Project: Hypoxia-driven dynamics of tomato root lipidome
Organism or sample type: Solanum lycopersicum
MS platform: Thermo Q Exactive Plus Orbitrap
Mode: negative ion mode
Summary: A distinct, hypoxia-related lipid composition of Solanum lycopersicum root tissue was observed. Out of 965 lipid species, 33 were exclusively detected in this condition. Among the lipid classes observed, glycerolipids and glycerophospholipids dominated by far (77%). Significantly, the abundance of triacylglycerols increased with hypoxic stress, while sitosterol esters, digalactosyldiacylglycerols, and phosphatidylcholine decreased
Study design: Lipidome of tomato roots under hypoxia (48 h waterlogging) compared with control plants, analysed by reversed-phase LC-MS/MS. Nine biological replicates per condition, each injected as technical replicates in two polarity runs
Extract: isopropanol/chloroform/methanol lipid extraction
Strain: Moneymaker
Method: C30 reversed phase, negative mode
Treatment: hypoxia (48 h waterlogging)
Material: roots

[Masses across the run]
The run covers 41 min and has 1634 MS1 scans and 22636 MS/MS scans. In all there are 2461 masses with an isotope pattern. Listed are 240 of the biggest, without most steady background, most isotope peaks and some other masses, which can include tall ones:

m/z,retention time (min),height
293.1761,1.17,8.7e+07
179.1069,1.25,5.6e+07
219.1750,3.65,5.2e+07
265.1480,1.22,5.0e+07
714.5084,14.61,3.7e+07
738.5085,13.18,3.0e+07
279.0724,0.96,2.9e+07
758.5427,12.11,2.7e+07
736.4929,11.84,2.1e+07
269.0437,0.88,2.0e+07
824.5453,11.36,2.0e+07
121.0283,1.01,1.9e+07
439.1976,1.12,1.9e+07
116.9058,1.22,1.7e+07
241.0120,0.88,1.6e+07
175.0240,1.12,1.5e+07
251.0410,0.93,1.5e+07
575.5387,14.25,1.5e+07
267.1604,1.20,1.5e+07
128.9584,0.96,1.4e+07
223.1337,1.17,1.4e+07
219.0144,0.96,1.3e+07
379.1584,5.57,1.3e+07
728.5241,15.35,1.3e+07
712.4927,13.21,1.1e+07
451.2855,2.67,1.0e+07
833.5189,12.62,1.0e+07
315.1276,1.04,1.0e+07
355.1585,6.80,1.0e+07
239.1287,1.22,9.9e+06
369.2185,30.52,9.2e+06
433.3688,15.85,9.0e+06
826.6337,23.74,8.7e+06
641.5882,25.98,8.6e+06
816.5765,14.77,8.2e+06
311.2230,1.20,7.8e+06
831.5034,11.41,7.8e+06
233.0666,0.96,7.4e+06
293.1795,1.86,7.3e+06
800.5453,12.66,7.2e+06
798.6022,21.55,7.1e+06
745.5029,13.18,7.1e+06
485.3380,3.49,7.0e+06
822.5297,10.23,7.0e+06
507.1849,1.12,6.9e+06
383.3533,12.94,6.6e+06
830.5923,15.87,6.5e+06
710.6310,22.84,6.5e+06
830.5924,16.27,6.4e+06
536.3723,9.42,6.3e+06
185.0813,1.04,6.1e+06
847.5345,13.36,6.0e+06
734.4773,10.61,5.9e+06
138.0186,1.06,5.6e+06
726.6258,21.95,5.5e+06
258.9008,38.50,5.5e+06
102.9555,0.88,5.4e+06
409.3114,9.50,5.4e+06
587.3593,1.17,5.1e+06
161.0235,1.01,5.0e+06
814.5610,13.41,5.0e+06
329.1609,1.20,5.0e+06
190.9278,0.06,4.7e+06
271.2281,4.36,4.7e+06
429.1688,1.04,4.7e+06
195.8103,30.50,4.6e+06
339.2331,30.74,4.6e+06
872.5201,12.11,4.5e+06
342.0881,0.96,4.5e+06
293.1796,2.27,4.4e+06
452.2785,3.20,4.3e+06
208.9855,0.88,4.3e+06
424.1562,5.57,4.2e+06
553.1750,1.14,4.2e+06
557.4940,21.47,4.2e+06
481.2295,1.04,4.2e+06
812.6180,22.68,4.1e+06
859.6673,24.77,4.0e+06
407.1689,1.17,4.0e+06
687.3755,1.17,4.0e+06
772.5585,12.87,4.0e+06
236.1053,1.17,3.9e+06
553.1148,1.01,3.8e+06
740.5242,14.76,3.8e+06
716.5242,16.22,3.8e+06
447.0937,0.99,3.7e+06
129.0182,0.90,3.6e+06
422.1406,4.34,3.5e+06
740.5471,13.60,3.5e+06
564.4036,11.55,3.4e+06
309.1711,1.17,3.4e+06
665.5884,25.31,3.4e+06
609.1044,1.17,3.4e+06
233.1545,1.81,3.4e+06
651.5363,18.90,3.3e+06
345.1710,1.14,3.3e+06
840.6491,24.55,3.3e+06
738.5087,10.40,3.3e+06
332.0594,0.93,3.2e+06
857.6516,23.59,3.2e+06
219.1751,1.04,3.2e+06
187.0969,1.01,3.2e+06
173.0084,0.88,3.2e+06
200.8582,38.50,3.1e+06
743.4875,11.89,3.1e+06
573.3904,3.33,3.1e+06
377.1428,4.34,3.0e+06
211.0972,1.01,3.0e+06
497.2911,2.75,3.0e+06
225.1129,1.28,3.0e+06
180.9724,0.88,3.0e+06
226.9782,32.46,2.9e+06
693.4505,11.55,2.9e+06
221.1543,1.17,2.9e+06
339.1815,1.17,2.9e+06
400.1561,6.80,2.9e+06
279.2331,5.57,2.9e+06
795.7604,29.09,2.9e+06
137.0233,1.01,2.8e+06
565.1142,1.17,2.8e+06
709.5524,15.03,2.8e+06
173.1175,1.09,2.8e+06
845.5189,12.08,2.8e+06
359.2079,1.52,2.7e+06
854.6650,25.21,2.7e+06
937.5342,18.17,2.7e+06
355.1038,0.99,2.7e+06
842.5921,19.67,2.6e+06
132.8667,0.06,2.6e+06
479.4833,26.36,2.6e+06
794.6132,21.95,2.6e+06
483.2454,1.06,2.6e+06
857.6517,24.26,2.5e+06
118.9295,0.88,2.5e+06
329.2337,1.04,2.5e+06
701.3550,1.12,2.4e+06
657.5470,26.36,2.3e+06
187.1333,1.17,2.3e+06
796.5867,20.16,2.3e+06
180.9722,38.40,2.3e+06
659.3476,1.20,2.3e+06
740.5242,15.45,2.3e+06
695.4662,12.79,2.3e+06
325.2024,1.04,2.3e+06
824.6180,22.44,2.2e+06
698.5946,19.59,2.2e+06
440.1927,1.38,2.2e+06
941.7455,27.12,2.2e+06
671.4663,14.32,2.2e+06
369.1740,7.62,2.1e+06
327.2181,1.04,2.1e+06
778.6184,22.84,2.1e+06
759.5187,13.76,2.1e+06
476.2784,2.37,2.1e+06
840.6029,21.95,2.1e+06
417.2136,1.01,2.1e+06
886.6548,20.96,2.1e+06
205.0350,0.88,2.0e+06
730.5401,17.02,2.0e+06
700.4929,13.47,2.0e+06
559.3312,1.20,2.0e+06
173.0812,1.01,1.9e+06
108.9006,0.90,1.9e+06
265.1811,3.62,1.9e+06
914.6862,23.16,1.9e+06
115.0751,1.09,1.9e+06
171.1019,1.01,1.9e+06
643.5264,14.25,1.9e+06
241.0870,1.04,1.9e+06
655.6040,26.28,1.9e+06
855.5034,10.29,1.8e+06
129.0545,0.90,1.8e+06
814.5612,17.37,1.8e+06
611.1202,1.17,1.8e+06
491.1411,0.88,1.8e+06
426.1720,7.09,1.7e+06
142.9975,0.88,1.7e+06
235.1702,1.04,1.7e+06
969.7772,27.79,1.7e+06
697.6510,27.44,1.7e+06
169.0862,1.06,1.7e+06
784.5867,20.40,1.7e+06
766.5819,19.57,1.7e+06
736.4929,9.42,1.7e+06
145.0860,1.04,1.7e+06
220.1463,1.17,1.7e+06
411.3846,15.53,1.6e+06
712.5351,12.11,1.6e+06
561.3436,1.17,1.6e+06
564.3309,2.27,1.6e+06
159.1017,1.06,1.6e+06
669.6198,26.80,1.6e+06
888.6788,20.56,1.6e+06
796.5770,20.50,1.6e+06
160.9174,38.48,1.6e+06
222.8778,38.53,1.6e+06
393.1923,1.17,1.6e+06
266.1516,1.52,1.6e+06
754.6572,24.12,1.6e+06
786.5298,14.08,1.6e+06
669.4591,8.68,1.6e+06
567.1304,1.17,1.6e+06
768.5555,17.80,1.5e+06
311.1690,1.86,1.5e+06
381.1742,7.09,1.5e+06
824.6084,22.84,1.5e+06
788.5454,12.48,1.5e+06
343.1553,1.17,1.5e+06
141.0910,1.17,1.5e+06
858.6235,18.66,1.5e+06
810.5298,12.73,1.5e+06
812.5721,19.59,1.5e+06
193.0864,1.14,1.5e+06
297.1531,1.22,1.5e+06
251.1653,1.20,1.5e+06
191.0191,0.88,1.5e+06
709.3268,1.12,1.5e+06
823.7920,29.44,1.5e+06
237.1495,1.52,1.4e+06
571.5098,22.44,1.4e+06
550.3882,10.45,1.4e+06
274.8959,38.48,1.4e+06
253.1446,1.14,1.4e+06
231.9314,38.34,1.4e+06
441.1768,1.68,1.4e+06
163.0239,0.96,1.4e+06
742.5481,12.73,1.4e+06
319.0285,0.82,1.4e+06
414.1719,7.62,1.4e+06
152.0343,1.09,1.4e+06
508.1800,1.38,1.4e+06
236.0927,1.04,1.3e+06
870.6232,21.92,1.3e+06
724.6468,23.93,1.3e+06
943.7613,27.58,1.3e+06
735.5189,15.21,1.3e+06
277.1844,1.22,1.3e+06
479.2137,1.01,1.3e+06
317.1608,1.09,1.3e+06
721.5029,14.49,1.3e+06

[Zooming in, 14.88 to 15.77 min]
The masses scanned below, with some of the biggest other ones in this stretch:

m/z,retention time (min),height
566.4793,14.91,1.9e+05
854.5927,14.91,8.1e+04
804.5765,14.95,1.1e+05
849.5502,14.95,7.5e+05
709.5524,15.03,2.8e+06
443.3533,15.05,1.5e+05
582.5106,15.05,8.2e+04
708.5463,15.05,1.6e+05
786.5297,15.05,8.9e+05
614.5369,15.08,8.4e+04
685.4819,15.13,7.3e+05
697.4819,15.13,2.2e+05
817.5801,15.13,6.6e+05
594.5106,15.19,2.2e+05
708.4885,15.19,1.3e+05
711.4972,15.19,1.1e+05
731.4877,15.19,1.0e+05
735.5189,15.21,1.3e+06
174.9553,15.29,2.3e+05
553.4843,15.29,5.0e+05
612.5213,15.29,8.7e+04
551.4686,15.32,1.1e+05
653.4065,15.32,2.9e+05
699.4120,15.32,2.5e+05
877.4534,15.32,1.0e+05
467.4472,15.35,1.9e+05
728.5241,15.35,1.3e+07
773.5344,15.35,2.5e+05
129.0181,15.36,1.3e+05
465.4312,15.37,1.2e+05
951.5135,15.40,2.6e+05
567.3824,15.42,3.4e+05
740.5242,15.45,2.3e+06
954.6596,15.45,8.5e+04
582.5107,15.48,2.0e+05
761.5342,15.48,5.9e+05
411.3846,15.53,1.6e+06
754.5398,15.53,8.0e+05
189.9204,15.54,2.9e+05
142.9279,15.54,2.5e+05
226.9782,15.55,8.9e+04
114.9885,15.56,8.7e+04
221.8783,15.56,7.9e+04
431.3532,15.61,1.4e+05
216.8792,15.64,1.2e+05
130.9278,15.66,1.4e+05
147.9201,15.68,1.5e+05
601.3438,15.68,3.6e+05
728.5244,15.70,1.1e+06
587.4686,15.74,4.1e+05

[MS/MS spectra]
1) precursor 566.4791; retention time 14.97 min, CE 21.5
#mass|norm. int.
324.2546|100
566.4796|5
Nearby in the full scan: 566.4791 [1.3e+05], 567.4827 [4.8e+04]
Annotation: Ion C34H64NO5-, likely [M-H]- of C34H65NO5; structure open. Confidence 0.84.
Peak formulas, by exact mass: 324.2546 C19H34NO3- | 566.4796 precursor
Candidates for C34H65NO5 [M-H]-, with the chance of each: CC(C)CCCCCCCCCCCC(=O)OC(CCCCCCCCCCCC(C)C)CC(=O)NCC(=O)O, p=42% | NAGly 15:0/17:0, CCCCCCCCCCCCCCC(=O)OC(CCCCCCCC)CCCCCCCC(=O)NCC(=O)O, p=19% | CCCCCCCCCCCCCCC(CC(=O)NCC(=O)O)OC(=O)CCCCCCCCCCCC(C)C, p=6% | not listed, p=33%

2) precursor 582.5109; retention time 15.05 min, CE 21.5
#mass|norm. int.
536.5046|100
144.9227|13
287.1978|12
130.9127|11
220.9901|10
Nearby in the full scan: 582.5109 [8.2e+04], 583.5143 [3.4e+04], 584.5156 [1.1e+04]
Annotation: The ion is C35H68NO5-. Confidence 0.95. Class: Sphingolipids.
Peak formulas, by exact mass: 536.5046 C34H66NO3- (loss of CH2O2)

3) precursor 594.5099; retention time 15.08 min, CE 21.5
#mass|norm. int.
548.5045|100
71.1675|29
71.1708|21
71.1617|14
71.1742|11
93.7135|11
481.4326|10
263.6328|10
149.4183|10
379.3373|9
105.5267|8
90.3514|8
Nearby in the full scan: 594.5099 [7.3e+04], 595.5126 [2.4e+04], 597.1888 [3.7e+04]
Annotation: Ion formula probably C36H68NO5-. Confidence 0.81.
Peak formulas, by exact mass: 548.5045 C35H66NO3- (loss of CH2O2)

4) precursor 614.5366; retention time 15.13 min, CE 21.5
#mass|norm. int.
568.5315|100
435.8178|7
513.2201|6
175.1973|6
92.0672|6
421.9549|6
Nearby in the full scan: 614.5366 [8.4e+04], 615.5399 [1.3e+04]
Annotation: The ion is C36H72NO6-. Confidence 0.97. Class: Sphingolipids.
Peak formulas, by exact mass: 568.5315 C35H70NO4- (loss of CH2O2)

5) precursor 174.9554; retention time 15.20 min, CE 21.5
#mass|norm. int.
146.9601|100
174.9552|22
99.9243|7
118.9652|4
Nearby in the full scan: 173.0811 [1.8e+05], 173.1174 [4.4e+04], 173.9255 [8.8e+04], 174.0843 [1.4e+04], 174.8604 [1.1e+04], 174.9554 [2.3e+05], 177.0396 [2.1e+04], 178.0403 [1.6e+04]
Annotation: Likely inorganic or metal-containing ion. Confidence 0.80.

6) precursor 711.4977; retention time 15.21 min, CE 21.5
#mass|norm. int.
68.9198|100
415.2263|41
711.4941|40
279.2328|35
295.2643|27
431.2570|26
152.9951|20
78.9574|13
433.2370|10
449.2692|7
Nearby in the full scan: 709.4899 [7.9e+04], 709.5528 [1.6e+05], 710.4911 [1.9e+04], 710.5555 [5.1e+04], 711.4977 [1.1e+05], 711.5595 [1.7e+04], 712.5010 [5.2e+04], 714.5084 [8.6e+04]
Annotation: [M-H]- of PA 18:2_19:1, C40H73O8P (rule-based lipid annotation).
Peak formulas, by exact mass: 152.9951 C3H6O5P- | 279.2328 C18H31O2- | 295.2643 C19H35O2- | 415.2263 C21H36O6P- | 431.2570 C22H40O6P- | 433.2370 C21H38O7P- | 711.4941 precursor

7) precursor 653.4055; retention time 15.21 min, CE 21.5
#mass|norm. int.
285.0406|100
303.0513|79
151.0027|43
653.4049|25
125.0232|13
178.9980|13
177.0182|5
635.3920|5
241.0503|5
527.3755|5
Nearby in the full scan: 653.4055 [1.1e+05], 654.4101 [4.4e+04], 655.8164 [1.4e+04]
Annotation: [M-H]- of C39H58O8; a weak lead is CCCCCCCCCCCCCCCCCCCCCCCC(=O)OC1C(=O)c2c(O)cc(O)cc2OC1c1ccc(O)c(O)c1 or something close to it. Confidence 0.52. Class: Flavonoids.
Peak formulas, by exact mass: 241.0503 C14H9O4- | 285.0406 C15H9O6- | 303.0513 C15H11O7- | 527.3755 C33H51O5- (loss of C6H6O3) | 653.4049 precursor

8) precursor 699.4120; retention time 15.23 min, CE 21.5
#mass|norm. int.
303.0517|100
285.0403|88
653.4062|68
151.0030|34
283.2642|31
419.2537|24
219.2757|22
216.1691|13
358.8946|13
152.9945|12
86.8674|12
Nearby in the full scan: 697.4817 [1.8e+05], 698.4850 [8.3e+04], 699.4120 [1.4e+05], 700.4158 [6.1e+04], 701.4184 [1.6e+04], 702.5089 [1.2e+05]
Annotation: Appears at about the same time as scan 7, and the two masses fit one molecule, C39H58O8, as [M-H]- there and [M+HCOO]- here. So this ion is probably C40H59O10-.
Peak formulas, by exact mass: 283.2642 C18H35O2- | 285.0403 C15H9O6- | 303.0517 C15H11O7- | 653.4062 C39H57O8- (loss of CH2O2)

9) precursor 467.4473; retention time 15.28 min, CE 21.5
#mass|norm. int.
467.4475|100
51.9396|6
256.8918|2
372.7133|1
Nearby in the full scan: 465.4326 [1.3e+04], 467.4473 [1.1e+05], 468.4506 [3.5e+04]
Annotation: Ion formula probably C30H59O3-.

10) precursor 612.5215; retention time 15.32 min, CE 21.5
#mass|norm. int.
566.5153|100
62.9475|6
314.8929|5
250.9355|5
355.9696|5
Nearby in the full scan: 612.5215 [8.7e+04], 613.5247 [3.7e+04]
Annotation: The ion is C36H70NO6-. Confidence 0.93.
Peak formulas, by exact mass: 566.5153 C35H68NO4- (loss of CH2O2)

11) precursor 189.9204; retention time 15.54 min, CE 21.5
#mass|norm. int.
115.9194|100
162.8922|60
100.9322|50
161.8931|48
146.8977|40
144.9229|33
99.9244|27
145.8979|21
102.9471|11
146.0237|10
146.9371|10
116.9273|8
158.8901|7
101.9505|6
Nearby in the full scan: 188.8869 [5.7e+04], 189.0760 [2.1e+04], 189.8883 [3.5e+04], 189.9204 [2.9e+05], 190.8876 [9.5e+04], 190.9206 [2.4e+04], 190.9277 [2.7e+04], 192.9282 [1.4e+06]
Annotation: Likely inorganic or metal-containing ion. Confidence 0.80.

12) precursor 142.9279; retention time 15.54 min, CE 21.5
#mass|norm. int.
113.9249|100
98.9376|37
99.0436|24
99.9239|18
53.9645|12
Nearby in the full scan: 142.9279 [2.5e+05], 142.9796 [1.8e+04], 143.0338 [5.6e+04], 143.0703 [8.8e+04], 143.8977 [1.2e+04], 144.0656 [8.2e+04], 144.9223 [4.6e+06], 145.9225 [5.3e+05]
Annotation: Likely inorganic or metal-containing ion. Confidence 0.80.

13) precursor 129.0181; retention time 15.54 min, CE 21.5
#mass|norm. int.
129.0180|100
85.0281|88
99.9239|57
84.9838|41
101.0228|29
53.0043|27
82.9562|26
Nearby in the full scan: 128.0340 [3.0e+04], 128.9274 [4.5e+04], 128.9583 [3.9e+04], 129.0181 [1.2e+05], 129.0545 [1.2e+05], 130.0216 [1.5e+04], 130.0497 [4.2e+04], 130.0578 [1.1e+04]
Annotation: Likely inorganic or metal-containing ion. Confidence 0.80. The spectrum may be mixed.

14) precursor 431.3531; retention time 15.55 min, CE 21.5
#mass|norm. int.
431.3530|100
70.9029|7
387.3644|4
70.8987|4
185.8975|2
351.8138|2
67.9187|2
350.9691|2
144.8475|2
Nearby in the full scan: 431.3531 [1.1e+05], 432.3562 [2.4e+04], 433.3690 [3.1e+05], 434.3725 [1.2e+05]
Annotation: Ion formula probably C28H47O3-. This scan alone may not settle the call.

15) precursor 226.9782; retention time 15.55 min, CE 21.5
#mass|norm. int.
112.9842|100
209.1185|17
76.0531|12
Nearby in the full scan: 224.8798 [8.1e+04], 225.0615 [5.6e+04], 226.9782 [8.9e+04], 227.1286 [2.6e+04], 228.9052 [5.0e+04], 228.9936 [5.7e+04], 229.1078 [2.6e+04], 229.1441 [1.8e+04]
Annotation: Likely inorganic or metal-containing ion. This scan alone may not settle the call. Confidence 0.78.

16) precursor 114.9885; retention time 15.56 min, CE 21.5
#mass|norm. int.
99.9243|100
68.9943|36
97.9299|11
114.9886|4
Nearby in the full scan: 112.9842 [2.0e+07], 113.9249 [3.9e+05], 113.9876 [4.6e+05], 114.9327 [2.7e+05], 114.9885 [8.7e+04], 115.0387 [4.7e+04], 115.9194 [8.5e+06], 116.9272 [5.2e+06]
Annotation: Likely inorganic or metal-containing ion. This scan alone may not settle the call. Confidence 0.78. The spectrum may be mixed.

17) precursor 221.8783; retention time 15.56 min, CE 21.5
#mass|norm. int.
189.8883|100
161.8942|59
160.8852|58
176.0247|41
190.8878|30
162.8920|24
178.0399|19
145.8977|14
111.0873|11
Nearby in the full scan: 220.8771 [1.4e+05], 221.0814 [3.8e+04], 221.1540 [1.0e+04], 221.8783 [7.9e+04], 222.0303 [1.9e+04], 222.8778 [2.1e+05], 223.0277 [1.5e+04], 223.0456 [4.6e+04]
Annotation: Likely inorganic or metal-containing ion. Confidence 0.80.

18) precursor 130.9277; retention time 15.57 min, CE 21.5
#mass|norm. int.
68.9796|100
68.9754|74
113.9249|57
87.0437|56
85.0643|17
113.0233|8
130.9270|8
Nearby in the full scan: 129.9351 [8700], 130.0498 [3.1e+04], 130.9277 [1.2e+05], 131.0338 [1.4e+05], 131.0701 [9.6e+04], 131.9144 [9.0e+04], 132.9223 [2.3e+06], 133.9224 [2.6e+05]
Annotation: Likely inorganic or metal-containing ion. Confidence 0.80. The spectrum may be mixed.

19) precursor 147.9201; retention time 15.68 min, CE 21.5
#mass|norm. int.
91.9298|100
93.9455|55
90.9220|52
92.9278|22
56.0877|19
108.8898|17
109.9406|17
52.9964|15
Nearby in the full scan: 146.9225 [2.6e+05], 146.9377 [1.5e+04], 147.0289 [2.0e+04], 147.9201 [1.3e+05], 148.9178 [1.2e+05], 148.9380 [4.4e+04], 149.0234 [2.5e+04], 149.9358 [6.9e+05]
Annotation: Likely inorganic or metal-containing ion. Confidence 0.80.

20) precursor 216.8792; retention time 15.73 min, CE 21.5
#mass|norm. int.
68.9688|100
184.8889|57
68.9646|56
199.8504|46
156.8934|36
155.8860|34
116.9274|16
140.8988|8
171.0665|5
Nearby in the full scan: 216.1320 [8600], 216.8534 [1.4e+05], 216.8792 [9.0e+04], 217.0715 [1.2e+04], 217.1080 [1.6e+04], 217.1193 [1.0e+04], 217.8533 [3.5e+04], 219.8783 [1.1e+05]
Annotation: Likely inorganic or metal-containing ion. Confidence 0.80. The spectrum may be mixed.

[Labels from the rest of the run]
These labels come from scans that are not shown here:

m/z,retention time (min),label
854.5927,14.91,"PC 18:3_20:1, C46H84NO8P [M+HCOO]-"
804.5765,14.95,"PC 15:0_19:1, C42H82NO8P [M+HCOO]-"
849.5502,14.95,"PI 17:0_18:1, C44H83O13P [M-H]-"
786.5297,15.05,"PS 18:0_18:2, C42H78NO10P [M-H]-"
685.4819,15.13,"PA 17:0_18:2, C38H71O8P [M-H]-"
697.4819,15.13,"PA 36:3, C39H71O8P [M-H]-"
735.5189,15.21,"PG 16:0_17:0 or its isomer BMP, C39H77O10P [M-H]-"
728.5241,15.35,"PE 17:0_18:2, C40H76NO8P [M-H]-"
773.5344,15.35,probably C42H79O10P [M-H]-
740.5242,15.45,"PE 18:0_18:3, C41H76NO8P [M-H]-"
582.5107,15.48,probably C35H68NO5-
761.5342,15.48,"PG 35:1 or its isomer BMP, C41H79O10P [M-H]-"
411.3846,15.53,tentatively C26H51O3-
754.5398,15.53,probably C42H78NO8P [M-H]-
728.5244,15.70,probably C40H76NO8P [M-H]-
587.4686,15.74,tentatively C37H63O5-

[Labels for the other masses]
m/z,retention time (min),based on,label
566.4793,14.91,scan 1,probably C34H65NO5 [M-H]-
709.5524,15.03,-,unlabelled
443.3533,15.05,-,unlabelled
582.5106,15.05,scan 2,C35H68NO5-
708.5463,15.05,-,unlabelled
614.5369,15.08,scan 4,C36H72NO6-
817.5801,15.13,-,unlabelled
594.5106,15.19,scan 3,tentatively C36H68NO5-
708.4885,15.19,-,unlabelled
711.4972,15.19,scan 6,"PA 18:2_19:1, C40H73O8P [M-H]-"
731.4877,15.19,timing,probably [M+HCOO]- of the molecule that gives 685.4819 (PA 17:0_18:2)
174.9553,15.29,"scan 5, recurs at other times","probably an inorganic or metal-containing ion (perhaps background, or a peak's tail)"
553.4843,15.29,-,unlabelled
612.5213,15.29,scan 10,C36H70NO6-
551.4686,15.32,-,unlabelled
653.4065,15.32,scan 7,"tentatively CCCCCCCCCCCCCCCCCCCCCCCC(=O)OC1C(=O)c2c(O)cc(O)cc2OC1c1ccc(O)c(O)c1 or an isomer, C39H58O8 [M-H]-"
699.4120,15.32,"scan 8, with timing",probably [M+HCOO]- of the molecule that gives 653.4065 (C39H58O8)
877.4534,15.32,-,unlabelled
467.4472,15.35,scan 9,tentatively C30H59O3-
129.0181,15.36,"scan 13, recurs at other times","probably an inorganic or metal-containing ion (perhaps background, or a peak's tail)"
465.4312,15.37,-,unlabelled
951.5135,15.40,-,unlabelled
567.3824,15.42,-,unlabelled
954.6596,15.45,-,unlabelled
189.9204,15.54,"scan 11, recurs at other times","probably an inorganic or metal-containing ion (perhaps background, or a peak's tail)"
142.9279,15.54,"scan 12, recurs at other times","probably an inorganic or metal-containing ion (perhaps background, or a peak's tail)"
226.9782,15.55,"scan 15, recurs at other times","probably an inorganic or metal-containing ion (perhaps background, or a peak's tail)"
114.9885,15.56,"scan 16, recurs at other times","probably an inorganic or metal-containing ion (perhaps background, or a peak's tail)"
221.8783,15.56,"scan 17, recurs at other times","probably an inorganic or metal-containing ion (perhaps background, or a peak's tail)"
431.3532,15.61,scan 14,tentatively C28H47O3-
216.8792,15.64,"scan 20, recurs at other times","probably an inorganic or metal-containing ion (perhaps background, or a peak's tail)"
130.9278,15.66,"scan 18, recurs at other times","probably an inorganic or metal-containing ion (perhaps background, or a peak's tail)"
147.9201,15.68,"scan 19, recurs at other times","probably an inorganic or metal-containing ion (perhaps background, or a peak's tail)"
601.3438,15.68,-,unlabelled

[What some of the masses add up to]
- At 15.13 min, 2 masses probably come from one molecule, PA 17:0_18:2 (C38H71O8P): 685.4819 [M-H]- and 731.4877 [M+HCOO]-.
- At 15.32 min, 2 masses probably come from one molecule, tentatively CCCCCCCCCCCCCCCCCCCCCCCC(=O)OC1C(=O)c2c(O)cc(O)cc2OC1c1ccc(O)c(O)c1 or an isomer (C39H58O8): 653.4065 [M-H]- and 699.4120 [M+HCOO]-.